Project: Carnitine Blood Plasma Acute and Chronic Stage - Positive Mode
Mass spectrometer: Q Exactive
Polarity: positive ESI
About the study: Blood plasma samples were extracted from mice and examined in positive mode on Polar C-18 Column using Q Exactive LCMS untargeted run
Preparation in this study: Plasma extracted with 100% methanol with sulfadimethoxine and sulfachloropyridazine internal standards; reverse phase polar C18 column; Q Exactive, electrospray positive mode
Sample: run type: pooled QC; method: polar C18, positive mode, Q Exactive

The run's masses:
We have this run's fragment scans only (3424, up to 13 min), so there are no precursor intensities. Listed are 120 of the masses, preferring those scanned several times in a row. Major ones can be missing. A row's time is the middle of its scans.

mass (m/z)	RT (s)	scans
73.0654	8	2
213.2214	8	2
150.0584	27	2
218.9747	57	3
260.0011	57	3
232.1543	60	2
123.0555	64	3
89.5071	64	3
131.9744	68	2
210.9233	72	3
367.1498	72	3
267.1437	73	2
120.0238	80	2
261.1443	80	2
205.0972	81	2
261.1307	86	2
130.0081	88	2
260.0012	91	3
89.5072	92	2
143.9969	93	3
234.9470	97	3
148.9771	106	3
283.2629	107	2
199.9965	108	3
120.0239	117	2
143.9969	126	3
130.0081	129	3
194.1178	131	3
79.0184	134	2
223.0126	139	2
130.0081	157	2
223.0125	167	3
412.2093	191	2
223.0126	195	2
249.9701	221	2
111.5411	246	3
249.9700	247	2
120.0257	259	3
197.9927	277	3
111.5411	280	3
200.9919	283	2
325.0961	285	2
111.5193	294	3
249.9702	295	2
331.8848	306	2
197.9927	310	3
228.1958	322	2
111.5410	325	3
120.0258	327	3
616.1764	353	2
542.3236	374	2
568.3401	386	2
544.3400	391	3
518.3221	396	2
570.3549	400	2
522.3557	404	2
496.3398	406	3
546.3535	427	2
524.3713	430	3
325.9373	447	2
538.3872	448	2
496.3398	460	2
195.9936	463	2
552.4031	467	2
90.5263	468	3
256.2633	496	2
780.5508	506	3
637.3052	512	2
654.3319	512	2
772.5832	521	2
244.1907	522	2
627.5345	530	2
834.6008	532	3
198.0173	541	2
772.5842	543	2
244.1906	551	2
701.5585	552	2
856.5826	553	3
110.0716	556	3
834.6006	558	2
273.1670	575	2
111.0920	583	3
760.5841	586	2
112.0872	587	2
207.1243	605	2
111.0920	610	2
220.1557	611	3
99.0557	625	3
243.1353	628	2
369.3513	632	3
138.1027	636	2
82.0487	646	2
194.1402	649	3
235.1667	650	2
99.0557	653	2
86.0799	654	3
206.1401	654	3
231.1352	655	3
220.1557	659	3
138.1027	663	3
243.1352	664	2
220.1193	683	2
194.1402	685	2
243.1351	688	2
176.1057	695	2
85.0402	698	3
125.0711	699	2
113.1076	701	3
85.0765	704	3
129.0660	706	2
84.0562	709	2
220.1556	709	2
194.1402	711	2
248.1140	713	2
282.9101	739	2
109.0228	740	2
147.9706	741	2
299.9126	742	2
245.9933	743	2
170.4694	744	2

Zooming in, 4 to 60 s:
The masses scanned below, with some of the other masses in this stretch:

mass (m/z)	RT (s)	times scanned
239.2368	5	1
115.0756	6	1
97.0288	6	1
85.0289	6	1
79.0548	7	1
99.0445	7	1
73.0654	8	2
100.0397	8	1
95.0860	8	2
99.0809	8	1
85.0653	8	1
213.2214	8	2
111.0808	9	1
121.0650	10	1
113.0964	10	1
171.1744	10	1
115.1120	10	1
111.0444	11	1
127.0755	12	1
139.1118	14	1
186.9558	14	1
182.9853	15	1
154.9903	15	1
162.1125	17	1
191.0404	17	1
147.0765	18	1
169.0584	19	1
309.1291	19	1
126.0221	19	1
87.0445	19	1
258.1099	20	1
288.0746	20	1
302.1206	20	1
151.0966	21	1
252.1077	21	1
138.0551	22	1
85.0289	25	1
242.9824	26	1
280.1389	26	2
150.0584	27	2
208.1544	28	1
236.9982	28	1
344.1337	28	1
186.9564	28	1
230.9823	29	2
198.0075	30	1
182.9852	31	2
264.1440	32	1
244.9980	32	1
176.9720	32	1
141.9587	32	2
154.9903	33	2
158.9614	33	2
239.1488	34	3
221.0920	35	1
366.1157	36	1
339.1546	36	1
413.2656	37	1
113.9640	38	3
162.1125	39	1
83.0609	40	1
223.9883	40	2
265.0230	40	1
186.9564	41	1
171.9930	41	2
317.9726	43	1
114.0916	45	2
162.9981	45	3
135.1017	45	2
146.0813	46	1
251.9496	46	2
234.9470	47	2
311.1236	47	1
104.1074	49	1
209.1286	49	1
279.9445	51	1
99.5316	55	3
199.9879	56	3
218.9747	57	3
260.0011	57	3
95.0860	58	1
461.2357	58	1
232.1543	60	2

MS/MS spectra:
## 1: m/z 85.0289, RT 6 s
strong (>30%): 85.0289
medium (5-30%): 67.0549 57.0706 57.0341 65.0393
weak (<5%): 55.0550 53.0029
Ion C4H5O2+, likely [M+H]+ of C4H4O2; structure open.

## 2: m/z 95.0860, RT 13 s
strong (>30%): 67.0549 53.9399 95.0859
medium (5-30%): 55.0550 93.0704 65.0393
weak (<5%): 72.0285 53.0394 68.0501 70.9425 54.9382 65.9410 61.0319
The ion is C7H11+. This scan alone may not settle the call. (p = 0.97).
Chance of each structure for C7H12O [M+H-H2O]+: 0.12 2E,4Z-Heptadien-1-ol, CCC=CC=CCO | 0.88 not listed
Peak formulas, by exact mass: 53.0394 C4H5+ (C3H6 lost) | 55.0550 C4H7+ (C3H4 lost) | 65.0393 C5H5+ (C2H6 lost) | 67.0549 C5H7+ (C2H4 lost) | 95.0859 precursor

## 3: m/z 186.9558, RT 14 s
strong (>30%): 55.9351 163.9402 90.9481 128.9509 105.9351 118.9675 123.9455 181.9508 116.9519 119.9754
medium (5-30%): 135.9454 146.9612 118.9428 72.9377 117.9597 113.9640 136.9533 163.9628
Reads as inorganic or metal-containing ion. (p = 0.80)

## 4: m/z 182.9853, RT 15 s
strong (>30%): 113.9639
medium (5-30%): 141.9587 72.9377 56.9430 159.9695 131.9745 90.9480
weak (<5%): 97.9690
Reads as inorganic or metal-containing ion. (p = 0.80)

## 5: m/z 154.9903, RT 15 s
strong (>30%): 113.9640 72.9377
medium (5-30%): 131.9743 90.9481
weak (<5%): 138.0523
Reads as inorganic or metal-containing ion. (p = 0.80)

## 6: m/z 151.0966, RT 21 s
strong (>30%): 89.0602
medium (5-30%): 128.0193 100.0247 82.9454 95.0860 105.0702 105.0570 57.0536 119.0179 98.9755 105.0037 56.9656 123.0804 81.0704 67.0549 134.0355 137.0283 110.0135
Ion C6H15O4+, likely [M+H]+ of C6H14O4; structure open.

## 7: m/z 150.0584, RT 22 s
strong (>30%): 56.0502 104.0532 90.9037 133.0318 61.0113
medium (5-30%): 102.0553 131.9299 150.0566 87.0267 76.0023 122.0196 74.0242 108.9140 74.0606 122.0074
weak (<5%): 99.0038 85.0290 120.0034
[M+H]+ of C5H11NO2S, probably Methionine, CSCCC(N)C(=O)O. (p = 0.84). Likely class: Carboxylic acids and derivatives.
Chance of each structure for C5H11NO2S [M+H]+: 0.84 Methionine, CSCCC(N)C(=O)O | 0.16 not listed
Peak formulas, by exact mass: 56.0502 C3H6N+ (C2H6O2S lost) | 61.0113 C2H5S+ (C3H7NO2 lost) | 74.0242 C2H4NO2+ (C3H8S lost) | 74.0606 C3H8NO+ (C2H4OS lost) | 85.0290 C4H5O2+ | 87.0267 C4H7S+ (CH5NO2 lost) | 102.0553 C4H8NO2+ (CH4S lost) | 104.0532 C4H10NS+ (CH2O2 lost) | 133.0318 C5H9O2S+ (NH3 lost)

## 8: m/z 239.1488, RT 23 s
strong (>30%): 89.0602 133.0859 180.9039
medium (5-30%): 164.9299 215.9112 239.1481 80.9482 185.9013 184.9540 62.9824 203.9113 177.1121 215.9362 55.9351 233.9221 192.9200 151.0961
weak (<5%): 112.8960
[M+H]+ of C10H22O6, probably pentaethylene glycol, OCCOCCOCCOCCOCCO. (p = 0.74). Likely class: Organooxygen compounds.
Chance of each structure for C10H22O6 [M+H]+: 0.74 pentaethylene glycol, OCCOCCOCCOCCOCCO | 0.26 not listed
Peak formulas, by exact mass: 89.0602 C4H9O2+ | 133.0859 C6H13O3+ | 151.0961 C6H15O4+ (C4H8O2 lost) | 177.1121 C8H17O4+ (C2H6O2 lost) | 239.1481 precursor

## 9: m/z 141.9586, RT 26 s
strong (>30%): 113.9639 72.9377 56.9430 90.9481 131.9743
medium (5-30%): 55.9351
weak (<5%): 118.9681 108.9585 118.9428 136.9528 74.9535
Reads as inorganic or metal-containing ion. (p = 0.80)

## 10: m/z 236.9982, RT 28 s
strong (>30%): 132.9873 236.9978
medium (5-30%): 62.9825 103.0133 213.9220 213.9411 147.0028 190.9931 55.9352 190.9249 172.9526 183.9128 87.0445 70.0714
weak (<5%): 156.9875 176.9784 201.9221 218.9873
Reads as inorganic or metal-containing ion. (p = 0.80)

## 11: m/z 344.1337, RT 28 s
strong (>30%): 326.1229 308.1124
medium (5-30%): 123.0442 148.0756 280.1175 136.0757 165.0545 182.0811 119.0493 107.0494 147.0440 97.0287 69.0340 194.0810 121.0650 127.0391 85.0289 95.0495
The ion is C15H22NO8+. (p = 1.00). Likely class: Carboxylic acids and derivatives.
Peak formulas, by exact mass: 69.0340 C4H5O+ | 85.0289 C4H5O2+ | 95.0495 C6H7O+ | 97.0287 C5H5O2+ | 107.0494 C7H7O+ | 119.0493 C8H7O+ | 121.0650 C8H9O+ | 123.0442 C7H7O2+ | 127.0391 C6H7O3+ | 136.0757 C8H10NO+ | 147.0440 C9H7O2+ | 148.0756 C9H10NO+ | 165.0545 C9H9O3+ | 182.0811 C9H12NO3+ | 194.0810 C10H12NO3+ | 308.1124 C15H18NO6+ (2 H2O lost)

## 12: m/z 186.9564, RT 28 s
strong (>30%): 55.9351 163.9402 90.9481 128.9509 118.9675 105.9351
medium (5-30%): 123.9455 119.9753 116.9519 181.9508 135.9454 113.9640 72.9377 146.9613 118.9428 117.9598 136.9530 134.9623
Reads as inorganic or metal-containing ion. (p = 0.80)

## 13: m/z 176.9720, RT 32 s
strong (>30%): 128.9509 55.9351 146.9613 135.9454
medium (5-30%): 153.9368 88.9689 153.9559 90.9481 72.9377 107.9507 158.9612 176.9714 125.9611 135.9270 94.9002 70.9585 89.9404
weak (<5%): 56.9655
Reads as inorganic or metal-containing ion. (p = 0.80)

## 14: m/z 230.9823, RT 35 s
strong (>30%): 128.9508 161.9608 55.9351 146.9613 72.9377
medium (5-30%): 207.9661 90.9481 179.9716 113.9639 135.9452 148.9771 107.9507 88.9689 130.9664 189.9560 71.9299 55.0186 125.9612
Reads as inorganic or metal-containing ion. (p = 0.80)

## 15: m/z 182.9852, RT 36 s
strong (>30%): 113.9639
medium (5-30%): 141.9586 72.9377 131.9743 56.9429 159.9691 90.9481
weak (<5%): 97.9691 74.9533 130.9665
Reads as inorganic or metal-containing ion. (p = 0.80)

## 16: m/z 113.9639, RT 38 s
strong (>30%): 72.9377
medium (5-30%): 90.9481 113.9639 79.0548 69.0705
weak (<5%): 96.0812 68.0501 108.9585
Reads as iron adduct ion (FeC2H4NO+). (p = 0.97)

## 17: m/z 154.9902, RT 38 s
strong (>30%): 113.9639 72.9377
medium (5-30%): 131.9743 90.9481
Reads as inorganic or metal-containing ion. (p = 0.80)

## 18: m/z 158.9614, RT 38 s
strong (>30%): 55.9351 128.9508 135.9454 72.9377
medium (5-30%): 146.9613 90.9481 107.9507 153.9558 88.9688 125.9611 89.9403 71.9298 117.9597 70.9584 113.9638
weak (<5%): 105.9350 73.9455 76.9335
Reads as salt cluster ion. (p = 0.80)

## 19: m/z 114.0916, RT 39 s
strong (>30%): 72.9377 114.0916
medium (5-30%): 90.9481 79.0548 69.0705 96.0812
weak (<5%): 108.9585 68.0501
Tentative composition C6H12NO+. Some main peaks are unassigned, so the spectrum may be mixed.

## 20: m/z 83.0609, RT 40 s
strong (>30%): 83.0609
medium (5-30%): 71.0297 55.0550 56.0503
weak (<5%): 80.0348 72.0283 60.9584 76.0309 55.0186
Neutral losses: HCN to 56.0503. By mass alone: 56.0503 C3H6N+, 55.0550 C4H7+. No formula scored well. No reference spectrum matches.

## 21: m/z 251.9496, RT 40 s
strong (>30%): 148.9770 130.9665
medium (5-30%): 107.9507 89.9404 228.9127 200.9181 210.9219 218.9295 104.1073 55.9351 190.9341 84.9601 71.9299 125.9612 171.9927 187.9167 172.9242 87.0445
Reads as inorganic or metal-containing ion. (p = 0.80)

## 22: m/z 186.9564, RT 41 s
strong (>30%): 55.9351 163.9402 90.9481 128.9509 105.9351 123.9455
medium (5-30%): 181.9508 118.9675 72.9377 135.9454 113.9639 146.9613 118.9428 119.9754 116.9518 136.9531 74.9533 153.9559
Reads as inorganic or metal-containing ion. (p = 0.80)

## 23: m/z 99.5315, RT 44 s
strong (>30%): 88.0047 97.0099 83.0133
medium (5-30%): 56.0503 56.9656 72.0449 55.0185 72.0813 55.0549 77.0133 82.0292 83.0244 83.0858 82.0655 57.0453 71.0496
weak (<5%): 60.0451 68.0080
No formula scored well. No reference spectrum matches.

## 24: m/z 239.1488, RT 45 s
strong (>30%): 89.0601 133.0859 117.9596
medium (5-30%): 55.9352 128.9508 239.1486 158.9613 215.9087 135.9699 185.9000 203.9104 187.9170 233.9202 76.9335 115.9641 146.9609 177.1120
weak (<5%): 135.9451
[M+H]+ of C10H22O6, probably pentaethylene glycol, OCCOCCOCCOCCOCCO. (p = 0.79). Likely class: Organooxygen compounds.
Chance of each structure for C10H22O6 [M+H]+: 0.79 pentaethylene glycol, OCCOCCOCCOCCOCCO | 0.21 not listed
Peak formulas, by exact mass: 89.0601 C4H9O2+ | 133.0859 C6H13O3+ | 177.1120 C8H17O4+ (C2H6O2 lost) | 239.1486 precursor

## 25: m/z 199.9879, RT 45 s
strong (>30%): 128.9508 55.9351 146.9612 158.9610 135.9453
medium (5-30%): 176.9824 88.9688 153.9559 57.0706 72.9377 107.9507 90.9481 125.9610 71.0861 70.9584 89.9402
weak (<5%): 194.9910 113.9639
Reads as inorganic or metal-containing ion. (p = 0.80)

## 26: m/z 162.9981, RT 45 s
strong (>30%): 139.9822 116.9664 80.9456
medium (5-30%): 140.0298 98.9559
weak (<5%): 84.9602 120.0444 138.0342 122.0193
Reads as inorganic or metal-containing ion. This scan alone may not settle the call. (p = 0.78)

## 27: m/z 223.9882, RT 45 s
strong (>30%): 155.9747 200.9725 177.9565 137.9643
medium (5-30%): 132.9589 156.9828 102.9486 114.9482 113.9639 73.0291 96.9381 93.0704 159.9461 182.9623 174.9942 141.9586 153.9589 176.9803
Reads as inorganic or metal-containing ion. (p = 0.80)

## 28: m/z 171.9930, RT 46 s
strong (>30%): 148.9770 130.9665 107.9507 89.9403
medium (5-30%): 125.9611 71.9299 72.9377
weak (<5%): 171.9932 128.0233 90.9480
Reads as inorganic or metal-containing ion. (p = 0.80)

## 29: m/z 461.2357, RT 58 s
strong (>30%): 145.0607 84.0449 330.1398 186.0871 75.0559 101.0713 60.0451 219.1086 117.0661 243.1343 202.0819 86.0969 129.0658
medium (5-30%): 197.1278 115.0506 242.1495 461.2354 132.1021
Ion C18H33N6O8+, likely [M+H]+ of C18H32N6O8; structure open. (p = 0.99).
Chance of each structure for C18H32N6O8 [M+H]+: 0.13 CC(C)CC(NC(=O)C(CCC(N)=O)NC(=O)CNC(=O)CNC(=O)C(N)CO)C(=O)O (in silico) | 0.87 not listed
Peak formulas, by exact mass: 60.0451 C2H6NO+ | 75.0559 C2H7N2O+ | 84.0449 C4H6NO+ | 86.0969 C5H12N+ | 101.0713 C4H9N2O+ | 115.0506 C4H7N2O2+ | 117.0661 C4H9N2O2+ | 129.0658 C5H9N2O2+ | 132.1021 C6H14NO2+ | 145.0607 C5H9N2O3+ | 186.0871 C7H12N3O3+ | 197.1278 C8H15N5O+• | 202.0819 C7H12N3O4+ | 219.1086 C7H15N4O4+ | 242.1495 C9H18N6O2+• | 243.1343 C11H19N2O4+ | 461.2354 precursor

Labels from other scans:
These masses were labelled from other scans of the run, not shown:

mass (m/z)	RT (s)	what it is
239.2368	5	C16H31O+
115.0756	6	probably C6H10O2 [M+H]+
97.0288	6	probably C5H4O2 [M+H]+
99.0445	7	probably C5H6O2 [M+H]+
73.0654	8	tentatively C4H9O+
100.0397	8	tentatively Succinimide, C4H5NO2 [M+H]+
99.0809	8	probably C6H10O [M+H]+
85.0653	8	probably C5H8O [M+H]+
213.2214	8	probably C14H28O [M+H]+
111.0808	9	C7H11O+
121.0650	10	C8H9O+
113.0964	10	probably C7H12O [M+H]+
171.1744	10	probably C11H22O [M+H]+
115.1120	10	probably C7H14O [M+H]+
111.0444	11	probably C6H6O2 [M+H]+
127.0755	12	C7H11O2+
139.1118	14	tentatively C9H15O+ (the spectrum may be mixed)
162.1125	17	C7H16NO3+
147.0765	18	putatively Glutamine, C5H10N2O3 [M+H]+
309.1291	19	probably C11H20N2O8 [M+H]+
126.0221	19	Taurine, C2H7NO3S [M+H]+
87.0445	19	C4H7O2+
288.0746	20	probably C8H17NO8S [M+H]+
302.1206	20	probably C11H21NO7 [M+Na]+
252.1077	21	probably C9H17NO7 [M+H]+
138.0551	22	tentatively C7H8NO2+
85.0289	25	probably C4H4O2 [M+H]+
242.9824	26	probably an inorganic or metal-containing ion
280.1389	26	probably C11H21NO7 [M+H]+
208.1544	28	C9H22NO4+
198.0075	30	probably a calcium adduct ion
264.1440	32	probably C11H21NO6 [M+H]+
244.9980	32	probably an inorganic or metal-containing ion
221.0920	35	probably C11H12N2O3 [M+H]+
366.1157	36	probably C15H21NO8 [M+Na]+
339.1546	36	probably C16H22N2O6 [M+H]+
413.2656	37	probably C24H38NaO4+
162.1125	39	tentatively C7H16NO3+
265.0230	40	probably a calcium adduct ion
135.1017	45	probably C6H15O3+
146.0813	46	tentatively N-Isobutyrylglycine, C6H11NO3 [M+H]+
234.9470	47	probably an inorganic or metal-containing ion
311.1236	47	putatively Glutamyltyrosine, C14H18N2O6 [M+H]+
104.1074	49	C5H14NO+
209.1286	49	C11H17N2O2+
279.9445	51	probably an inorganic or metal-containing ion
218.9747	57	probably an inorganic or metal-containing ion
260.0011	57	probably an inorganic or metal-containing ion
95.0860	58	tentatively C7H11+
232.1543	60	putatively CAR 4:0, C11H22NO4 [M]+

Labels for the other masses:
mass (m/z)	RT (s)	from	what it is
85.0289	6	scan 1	probably C4H4O2 [M+H]+
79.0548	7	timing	probably [M+H-2H2O]+ of the molecule that gives 115.0756 (C6H10O2)
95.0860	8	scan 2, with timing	probably [M+H-H2O]+ of the molecule that gives 113.0964 (C7H12O)
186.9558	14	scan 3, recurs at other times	probably an inorganic or metal-containing ion (perhaps background, or a peak's tail)
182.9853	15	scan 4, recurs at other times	probably an inorganic or metal-containing ion (perhaps background, or a peak's tail)
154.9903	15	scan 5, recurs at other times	probably an inorganic or metal-containing ion (perhaps background, or a peak's tail)
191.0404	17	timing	probably [M+2Na-H]+ of the molecule that gives 147.0765 (putatively Glutamine)
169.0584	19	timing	probably [M+Na]+ of the molecule that gives 147.0765 (putatively Glutamine)
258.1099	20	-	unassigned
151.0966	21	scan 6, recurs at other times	probably C6H14O4 [M+H]+ (perhaps background, or a peak's tail)
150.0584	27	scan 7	likely Methionine, C5H11NO2S [M+H]+
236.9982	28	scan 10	probably an inorganic or metal-containing ion
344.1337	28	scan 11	C15H22NO8+
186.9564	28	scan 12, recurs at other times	probably an inorganic or metal-containing ion (perhaps background, or a peak's tail)
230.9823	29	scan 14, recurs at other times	probably an inorganic or metal-containing ion (perhaps background, or a peak's tail)
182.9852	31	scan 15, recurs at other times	probably an inorganic or metal-containing ion (perhaps background, or a peak's tail)
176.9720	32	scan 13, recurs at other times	probably an inorganic or metal-containing ion (perhaps background, or a peak's tail)
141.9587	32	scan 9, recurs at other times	probably an inorganic or metal-containing ion (perhaps background, or a peak's tail)
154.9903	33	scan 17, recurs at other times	probably an inorganic or metal-containing ion (perhaps background, or a peak's tail)
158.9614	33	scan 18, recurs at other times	probably a salt cluster ion (perhaps background, or a peak's tail)
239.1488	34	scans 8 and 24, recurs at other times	likely pentaethylene glycol, C10H22O6 [M+H]+, usually a lab contaminant (perhaps background, or a peak's tail)
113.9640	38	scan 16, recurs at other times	probably an iron adduct ion (perhaps background, or a peak's tail)
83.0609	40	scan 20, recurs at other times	unassigned (perhaps background, or a peak's tail)
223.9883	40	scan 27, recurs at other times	probably an inorganic or metal-containing ion (perhaps background, or a peak's tail)
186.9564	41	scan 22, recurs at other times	probably an inorganic or metal-containing ion (perhaps background, or a peak's tail)
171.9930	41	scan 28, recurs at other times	probably an inorganic or metal-containing ion (perhaps background, or a peak's tail)
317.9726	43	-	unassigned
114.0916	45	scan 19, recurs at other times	tentatively C6H12NO+ (the spectrum may be mixed) (perhaps background, or a peak's tail)
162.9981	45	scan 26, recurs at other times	probably an inorganic or metal-containing ion (perhaps background, or a peak's tail)
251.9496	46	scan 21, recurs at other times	probably an inorganic or metal-containing ion (perhaps background, or a peak's tail)
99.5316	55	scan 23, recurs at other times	unassigned (perhaps background, or a peak's tail)
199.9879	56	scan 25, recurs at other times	probably an inorganic or metal-containing ion (perhaps background, or a peak's tail)
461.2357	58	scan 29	probably C18H32N6O8 [M+H]+

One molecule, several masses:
- At 6 s, 2 masses probably come from one molecule, C6H10O2: 115.0756 [M+H]+ and 79.0548 [M+H-2H2O]+.
- At 10 s, 2 masses probably come from one molecule, C7H12O: 113.0964 [M+H]+ and 95.0860 [M+H-H2O]+.
- At 18 s, 3 masses probably come from one molecule, putatively Glutamine (C5H10N2O3): 147.0765 [M+H]+, 169.0584 [M+Na]+ and 191.0404 [M+2Na-H]+.